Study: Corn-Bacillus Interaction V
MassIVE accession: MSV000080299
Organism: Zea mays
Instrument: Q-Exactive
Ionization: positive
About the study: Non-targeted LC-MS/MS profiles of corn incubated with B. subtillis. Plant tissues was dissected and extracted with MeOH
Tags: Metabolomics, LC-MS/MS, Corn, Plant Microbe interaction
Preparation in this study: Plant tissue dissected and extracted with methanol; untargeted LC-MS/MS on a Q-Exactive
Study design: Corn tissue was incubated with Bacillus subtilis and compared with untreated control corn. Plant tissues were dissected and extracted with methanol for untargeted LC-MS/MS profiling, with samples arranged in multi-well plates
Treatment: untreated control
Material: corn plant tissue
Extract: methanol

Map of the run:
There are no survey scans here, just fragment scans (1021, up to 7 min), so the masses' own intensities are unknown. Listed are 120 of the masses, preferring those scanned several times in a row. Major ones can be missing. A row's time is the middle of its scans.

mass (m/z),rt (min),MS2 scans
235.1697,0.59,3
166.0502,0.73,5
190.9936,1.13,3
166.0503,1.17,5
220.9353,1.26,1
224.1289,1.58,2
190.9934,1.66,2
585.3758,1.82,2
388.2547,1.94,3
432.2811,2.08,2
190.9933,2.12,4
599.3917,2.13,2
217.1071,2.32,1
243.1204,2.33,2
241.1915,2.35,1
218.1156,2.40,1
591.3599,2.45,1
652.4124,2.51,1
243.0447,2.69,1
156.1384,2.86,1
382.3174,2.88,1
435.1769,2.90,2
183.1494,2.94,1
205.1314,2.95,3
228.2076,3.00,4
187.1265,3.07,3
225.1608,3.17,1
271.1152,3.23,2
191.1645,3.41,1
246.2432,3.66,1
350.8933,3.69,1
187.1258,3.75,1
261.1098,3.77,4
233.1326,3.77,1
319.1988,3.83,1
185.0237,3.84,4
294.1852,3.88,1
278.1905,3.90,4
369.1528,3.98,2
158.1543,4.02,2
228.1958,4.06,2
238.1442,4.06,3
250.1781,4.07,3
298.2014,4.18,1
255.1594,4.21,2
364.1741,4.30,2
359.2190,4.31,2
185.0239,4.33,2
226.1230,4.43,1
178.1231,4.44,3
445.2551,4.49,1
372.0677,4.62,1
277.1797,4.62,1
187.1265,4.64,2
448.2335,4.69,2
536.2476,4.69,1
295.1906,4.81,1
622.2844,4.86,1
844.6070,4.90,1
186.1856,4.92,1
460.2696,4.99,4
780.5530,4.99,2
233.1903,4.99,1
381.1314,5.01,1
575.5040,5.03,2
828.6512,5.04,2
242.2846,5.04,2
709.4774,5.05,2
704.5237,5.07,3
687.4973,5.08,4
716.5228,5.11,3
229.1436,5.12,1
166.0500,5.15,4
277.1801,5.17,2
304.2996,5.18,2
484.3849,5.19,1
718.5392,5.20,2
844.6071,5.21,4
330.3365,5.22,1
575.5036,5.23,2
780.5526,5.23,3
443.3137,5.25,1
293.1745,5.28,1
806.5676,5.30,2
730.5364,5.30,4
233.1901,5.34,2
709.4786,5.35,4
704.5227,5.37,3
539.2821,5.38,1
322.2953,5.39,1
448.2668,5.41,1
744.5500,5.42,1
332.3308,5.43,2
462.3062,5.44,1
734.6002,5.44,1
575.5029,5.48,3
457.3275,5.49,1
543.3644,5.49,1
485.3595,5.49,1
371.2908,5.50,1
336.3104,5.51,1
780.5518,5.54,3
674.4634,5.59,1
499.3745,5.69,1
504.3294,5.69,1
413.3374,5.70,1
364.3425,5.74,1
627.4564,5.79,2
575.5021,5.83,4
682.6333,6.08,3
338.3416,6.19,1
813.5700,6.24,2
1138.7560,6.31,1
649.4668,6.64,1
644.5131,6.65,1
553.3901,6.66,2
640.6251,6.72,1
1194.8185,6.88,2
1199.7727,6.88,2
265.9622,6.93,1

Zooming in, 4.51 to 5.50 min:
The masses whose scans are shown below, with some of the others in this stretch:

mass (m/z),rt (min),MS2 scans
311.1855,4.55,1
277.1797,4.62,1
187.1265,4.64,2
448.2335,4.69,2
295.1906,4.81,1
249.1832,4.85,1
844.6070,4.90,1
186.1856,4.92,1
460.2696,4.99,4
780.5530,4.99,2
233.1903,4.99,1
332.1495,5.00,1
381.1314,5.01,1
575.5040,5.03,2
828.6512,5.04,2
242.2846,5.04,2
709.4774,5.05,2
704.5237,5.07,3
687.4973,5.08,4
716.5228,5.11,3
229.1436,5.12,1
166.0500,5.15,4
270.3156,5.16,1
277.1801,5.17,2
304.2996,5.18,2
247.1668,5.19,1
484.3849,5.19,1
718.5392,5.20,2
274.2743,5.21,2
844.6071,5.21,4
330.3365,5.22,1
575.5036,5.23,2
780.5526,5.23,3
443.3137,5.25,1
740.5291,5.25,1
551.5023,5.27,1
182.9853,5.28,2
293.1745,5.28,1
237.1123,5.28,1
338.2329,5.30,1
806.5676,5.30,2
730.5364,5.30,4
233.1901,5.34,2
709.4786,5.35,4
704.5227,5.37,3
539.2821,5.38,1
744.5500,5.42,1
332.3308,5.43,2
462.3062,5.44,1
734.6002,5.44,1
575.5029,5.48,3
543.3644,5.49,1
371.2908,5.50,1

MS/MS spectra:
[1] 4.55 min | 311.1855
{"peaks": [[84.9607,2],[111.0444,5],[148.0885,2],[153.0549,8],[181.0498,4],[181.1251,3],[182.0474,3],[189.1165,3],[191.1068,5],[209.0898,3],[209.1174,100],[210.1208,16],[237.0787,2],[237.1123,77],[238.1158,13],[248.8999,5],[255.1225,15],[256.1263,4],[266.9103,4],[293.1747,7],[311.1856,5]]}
Tentative composition C17H27O5+.
Peaks: 111.0444 = C6H7O2+; 153.0549 = C8H9O3+ (C9H18O2 lost); 181.0498 = C9H9O4+ (C8H18O lost); 191.1068 = C12H15O2+ (C5H12O3 lost); 209.1174 = C12H17O3+ (C5H10O2 lost); 237.1123 = C13H17O4+ (C4H10O lost); 255.1225 = C13H19O5+ (C4H8 lost); 293.1747 = C17H25O4+ (H2O lost); 311.1856 = C17H27O5+ (precursor)

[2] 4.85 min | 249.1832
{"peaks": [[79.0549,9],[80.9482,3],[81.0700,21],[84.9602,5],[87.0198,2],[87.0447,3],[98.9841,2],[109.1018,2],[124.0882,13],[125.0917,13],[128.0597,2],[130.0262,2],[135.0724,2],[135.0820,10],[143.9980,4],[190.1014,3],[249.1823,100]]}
The ion is C14H26NaO2+. This ion alone may not settle the call.
Peaks: 79.0549 = C6H7+; 81.0700 = C6H9+ (C8H17NaO2 lost); 87.0447 = C4H7O2+ (C10H19Na lost); 109.1018 = C8H13+ (C6H13NaO2 lost); 249.1823 = C14H26NaO2+ (precursor)

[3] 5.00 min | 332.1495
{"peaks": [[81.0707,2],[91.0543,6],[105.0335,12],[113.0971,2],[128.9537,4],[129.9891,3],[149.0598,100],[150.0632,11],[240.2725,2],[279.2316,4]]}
Best structure, with high confidence: Diethylene glycol dibenzoate, O=C(OCCOCCOC(=O)c1ccccc1)c1ccccc1 (C18H18O5, [M+NH4]+). Likely class: Benzene and substituted derivatives.
Chance of each structure for C18H18O5 [M+NH4]+: Diethylene glycol dibenzoate, O=C(OCCOCCOC(=O)c1ccccc1)c1ccccc1: 0.96; other: 0.04
Peaks: 91.0543 = C7H7+; 105.0335 = C7H5O+ benzoyl; 149.0598 = C9H9O2+ (piece *CCOC(=O)c1ccccc1)

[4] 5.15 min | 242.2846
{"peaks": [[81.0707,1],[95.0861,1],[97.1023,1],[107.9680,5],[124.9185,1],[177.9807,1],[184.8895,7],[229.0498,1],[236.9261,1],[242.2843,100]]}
The ion is C16H36N+. A better scan would help confirm this.

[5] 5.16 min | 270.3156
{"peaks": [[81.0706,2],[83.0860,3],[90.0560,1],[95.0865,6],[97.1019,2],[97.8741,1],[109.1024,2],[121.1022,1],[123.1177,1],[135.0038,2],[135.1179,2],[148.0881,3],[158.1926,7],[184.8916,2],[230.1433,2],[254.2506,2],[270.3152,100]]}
The ion is C18H40N+.

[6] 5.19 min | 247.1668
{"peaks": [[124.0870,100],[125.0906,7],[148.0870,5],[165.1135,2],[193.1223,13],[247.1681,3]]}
Tentative composition C12H19N6+.
Peaks: 124.0870 = C6H10N3+ (C6H9N3 lost); 148.0870 = C8H10N3+ (C4H9N3 lost); 247.1681 = C12H19N6+ (precursor)

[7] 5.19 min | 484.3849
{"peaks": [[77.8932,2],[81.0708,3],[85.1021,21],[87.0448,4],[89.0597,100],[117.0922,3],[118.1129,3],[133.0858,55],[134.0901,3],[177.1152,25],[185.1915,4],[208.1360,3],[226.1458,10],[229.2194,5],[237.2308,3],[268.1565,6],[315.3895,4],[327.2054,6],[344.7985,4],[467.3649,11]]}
The ion is C24H54NO8+. Likely class: Organooxygen compounds. A better scan would help confirm this.
Peaks: 85.1021 = C6H13+; 89.0597 = C4H9O2+; 133.0858 = C6H13O3+; 177.1152 = C11H15NO+•

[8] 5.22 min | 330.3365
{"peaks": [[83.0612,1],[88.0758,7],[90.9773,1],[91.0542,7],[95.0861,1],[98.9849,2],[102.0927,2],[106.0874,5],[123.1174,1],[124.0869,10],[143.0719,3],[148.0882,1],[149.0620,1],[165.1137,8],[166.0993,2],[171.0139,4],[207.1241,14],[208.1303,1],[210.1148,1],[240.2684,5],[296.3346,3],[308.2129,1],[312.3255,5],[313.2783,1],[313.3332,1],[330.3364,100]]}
The ion is C20H44NO2+. A better scan would help confirm this.

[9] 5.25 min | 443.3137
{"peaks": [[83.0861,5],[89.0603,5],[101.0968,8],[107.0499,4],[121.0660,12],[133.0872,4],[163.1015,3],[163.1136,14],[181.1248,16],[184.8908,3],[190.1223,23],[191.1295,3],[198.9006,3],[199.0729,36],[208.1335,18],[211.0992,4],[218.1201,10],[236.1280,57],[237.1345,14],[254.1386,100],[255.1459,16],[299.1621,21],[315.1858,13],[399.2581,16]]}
Unknown.

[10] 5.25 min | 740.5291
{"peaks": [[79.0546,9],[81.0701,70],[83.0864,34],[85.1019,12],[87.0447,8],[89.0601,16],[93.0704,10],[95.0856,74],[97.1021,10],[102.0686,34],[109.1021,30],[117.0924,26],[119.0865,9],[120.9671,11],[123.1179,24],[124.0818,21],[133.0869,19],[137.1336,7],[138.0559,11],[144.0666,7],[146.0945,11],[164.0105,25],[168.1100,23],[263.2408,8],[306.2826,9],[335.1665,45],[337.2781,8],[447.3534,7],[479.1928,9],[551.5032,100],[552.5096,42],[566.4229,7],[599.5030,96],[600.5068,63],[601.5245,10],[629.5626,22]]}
Formula candidates: C39H75NNaO10+ 0.14.

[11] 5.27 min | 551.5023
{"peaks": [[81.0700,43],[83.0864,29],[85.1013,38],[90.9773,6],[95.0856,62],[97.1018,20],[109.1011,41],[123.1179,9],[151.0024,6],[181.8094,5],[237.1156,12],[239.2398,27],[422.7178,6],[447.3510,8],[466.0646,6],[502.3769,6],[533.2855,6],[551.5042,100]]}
Tentative composition C35H67O4+. Likely class: Glycerolipids. A better scan would help confirm this.
Peaks: 81.0700 = C6H9+; 83.0864 = C6H11+; 85.1013 = C6H13+; 95.0856 = C7H11+; 97.1018 = C7H13+; 109.1011 = C8H13+; 551.5042 = C35H67O4+ (precursor)

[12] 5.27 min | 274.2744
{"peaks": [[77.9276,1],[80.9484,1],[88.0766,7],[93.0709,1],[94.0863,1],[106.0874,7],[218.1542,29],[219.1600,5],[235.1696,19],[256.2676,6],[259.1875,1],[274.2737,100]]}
The ion is C16H36NO2+.

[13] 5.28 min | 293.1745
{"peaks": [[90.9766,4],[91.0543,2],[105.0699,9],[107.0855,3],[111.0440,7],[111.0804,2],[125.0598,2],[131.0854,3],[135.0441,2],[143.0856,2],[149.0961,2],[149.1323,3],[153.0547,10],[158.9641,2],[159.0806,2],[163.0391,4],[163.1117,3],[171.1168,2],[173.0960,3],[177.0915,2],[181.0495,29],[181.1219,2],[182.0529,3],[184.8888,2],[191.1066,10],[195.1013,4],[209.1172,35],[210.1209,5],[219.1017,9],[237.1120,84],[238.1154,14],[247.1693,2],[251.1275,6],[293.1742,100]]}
Ion C17H25O4+, likely [M+H]+ of C17H24O4; structure open.
Peaks: 105.0699 = C8H9+ (C9H16O4 lost); 111.0440 = C6H7O2+ (C11H18O2 lost); 131.0854 = C10H11+ (C7H14O4 lost); 153.0547 = C8H9O3+ (C9H16O lost); 163.0391 = C9H7O3+ (C8H18O lost); 181.0495 = C9H9O4+ (C8H16 lost); 191.1066 = C12H15O2+ (C5H10O2 lost); 195.1013 = C11H15O3+ (C6H10O lost); 209.1172 = C12H17O3+ (C5H8O lost); 219.1017 = C13H15O3+ (C4H10O lost); 237.1120 = C13H17O4+ (C4H8 lost); 251.1275 = C14H19O4+ (C3H6 lost); 293.1742 = C17H25O4+ (precursor)

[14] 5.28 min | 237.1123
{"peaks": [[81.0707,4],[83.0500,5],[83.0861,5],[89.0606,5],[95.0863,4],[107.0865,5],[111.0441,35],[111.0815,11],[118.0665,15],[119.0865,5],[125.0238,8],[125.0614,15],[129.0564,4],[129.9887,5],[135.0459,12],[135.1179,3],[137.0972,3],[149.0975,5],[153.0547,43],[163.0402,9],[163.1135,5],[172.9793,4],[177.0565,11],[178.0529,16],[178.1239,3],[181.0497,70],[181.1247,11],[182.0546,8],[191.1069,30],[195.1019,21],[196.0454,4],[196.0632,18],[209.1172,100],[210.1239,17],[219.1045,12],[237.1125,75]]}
The ion is C13H17O4+. A better scan would help confirm this.
Peaks: 83.0500 = C5H7O+ (C8H10O3 lost); 83.0861 = C6H11+ (C7H6O4 lost); 89.0606 = C4H9O2+ (C9H8O2 lost); 95.0863 = C7H11+ (C6H6O4 lost); 107.0865 = C8H11+ (C5H6O4 lost); 111.0441 = C6H7O2+ (C7H10O2 lost); 119.0865 = C9H11+ (C4H6O4 lost); 125.0238 = C6H5O3+ (C7H12O lost); 153.0547 = C8H9O3+ (C5H8O lost); 181.0497 = C9H9O4+ (C4H8 lost); 191.1069 = C12H15O2+ (CH2O2 lost); 195.1019 = C11H15O3+ (C2H2O lost); 209.1172 = C12H17O3+ (CO lost); 237.1125 = C13H17O4+ (precursor)

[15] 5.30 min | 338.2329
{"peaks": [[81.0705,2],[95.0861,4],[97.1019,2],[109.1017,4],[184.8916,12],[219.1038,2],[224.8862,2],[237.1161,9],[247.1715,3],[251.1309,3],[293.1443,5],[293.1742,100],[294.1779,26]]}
Tentative composition C19H32NO4+. This ion alone may not settle the call.
Peaks: 293.1742 = C17H25O4+ (C2H7N lost)

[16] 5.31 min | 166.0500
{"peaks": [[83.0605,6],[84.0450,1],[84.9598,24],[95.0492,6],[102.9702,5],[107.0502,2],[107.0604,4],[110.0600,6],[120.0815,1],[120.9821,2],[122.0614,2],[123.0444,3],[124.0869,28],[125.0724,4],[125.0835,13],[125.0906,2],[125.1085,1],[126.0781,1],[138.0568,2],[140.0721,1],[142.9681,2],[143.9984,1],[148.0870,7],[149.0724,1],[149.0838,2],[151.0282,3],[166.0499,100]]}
The ion is C8H8NO3+. A better scan would help confirm this.

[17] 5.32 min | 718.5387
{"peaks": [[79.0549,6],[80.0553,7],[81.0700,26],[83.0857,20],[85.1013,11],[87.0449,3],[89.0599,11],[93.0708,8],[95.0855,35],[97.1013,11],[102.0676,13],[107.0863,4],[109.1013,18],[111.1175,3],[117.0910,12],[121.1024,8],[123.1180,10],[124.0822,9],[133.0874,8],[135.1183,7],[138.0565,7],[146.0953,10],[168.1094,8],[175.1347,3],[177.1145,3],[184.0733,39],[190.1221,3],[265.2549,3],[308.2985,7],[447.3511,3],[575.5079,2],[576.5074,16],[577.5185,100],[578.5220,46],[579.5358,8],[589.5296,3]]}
The ion is C39H77NO8P+. Likely class: Glycerophospholipids.
Peaks: 79.0549 = C6H7+; 81.0700 = C6H9+; 83.0857 = C6H11+; 85.1013 = C6H13+; 93.0708 = C7H9+; 95.0855 = C7H11+; 97.1013 = C7H13+; 109.1013 = C8H13+; 117.0910 = C6H13O2+; 184.0733 = C5H15NO4P+; 577.5185 = C37H69O4+ (C2H8NO4P lost); 579.5358 = C37H71O4+ (C2H6NO4P lost)

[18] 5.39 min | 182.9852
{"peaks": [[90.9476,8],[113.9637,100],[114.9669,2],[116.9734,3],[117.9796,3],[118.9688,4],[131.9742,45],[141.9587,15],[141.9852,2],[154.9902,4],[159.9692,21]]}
Likely inorganic or metal-containing ion.

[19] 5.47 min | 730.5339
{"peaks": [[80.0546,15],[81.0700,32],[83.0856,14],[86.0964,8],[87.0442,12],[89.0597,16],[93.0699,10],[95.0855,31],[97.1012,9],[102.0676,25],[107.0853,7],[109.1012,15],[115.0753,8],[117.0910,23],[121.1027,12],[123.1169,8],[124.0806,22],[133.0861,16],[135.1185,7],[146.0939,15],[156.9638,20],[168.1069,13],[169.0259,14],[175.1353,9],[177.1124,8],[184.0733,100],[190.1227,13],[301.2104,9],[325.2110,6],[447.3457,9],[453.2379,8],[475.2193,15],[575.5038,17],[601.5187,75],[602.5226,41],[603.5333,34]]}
Unknown.

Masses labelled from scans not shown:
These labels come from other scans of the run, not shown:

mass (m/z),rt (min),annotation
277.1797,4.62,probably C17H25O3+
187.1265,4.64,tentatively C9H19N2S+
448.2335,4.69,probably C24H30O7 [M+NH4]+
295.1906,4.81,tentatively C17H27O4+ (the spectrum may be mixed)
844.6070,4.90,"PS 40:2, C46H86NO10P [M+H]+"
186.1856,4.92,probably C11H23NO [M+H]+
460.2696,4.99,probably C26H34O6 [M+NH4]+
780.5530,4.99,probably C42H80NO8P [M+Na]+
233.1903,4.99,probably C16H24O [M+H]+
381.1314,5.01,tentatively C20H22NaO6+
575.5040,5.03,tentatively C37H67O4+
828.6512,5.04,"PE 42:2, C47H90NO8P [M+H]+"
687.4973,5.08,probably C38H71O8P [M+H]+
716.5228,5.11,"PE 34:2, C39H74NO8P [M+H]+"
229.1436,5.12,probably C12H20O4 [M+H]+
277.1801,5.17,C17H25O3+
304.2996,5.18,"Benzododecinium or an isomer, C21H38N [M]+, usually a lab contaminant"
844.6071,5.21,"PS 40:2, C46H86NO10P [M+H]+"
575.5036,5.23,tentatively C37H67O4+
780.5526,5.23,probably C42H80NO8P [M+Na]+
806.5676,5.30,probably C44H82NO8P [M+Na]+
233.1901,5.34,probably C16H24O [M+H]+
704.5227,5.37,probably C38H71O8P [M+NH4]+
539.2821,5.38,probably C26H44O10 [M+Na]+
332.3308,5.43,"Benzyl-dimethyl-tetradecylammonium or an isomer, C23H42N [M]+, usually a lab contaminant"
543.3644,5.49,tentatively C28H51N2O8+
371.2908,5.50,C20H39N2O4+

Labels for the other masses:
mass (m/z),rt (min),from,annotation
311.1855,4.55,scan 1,tentatively C17H27O5+
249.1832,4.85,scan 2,probably C14H26NaO2+
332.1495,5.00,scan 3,"Diethylene glycol dibenzoate, C18H18O5 [M+NH4]+, usually a lab contaminant"
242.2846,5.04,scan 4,probably C16H36N+
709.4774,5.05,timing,probably [M+Na]+ of the molecule that gives 687.4973 (C38H71O8P)
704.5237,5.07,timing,probably [M+NH4]+ of the molecule that gives 687.4973 (C38H71O8P)
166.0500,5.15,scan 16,probably C8H8NO3+
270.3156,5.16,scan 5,probably C18H40N+
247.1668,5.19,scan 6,tentatively C12H19N6+
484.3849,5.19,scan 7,probably C24H54NO8+
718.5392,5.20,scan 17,C39H77NO8P+
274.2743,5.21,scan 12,probably C16H36NO2+
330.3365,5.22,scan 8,probably C20H44NO2+
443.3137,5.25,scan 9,unknown
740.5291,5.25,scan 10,unknown
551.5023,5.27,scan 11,tentatively C35H67O4+
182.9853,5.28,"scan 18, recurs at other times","probably an inorganic or metal-containing ion (perhaps background, or a peak's tail)"
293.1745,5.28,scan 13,probably C17H24O4 [M+H]+
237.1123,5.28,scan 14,probably C13H17O4+
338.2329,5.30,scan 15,tentatively C19H32NO4+
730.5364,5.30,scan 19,unknown
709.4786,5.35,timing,probably [M+Na]+ of the molecule that gives 704.5227 (C38H71O8P)
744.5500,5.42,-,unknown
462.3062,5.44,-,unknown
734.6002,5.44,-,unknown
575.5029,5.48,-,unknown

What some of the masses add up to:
- At 5.08 min, 3 masses probably come from one molecule, C38H71O8P: 687.4973 [M+H]+, 709.4774 [M+Na]+ and 704.5237 [M+NH4]+.
- At 5.37 min, 2 masses probably come from one molecule, C38H71O8P: 704.5227 [M+NH4]+ and 709.4786 [M+Na]+.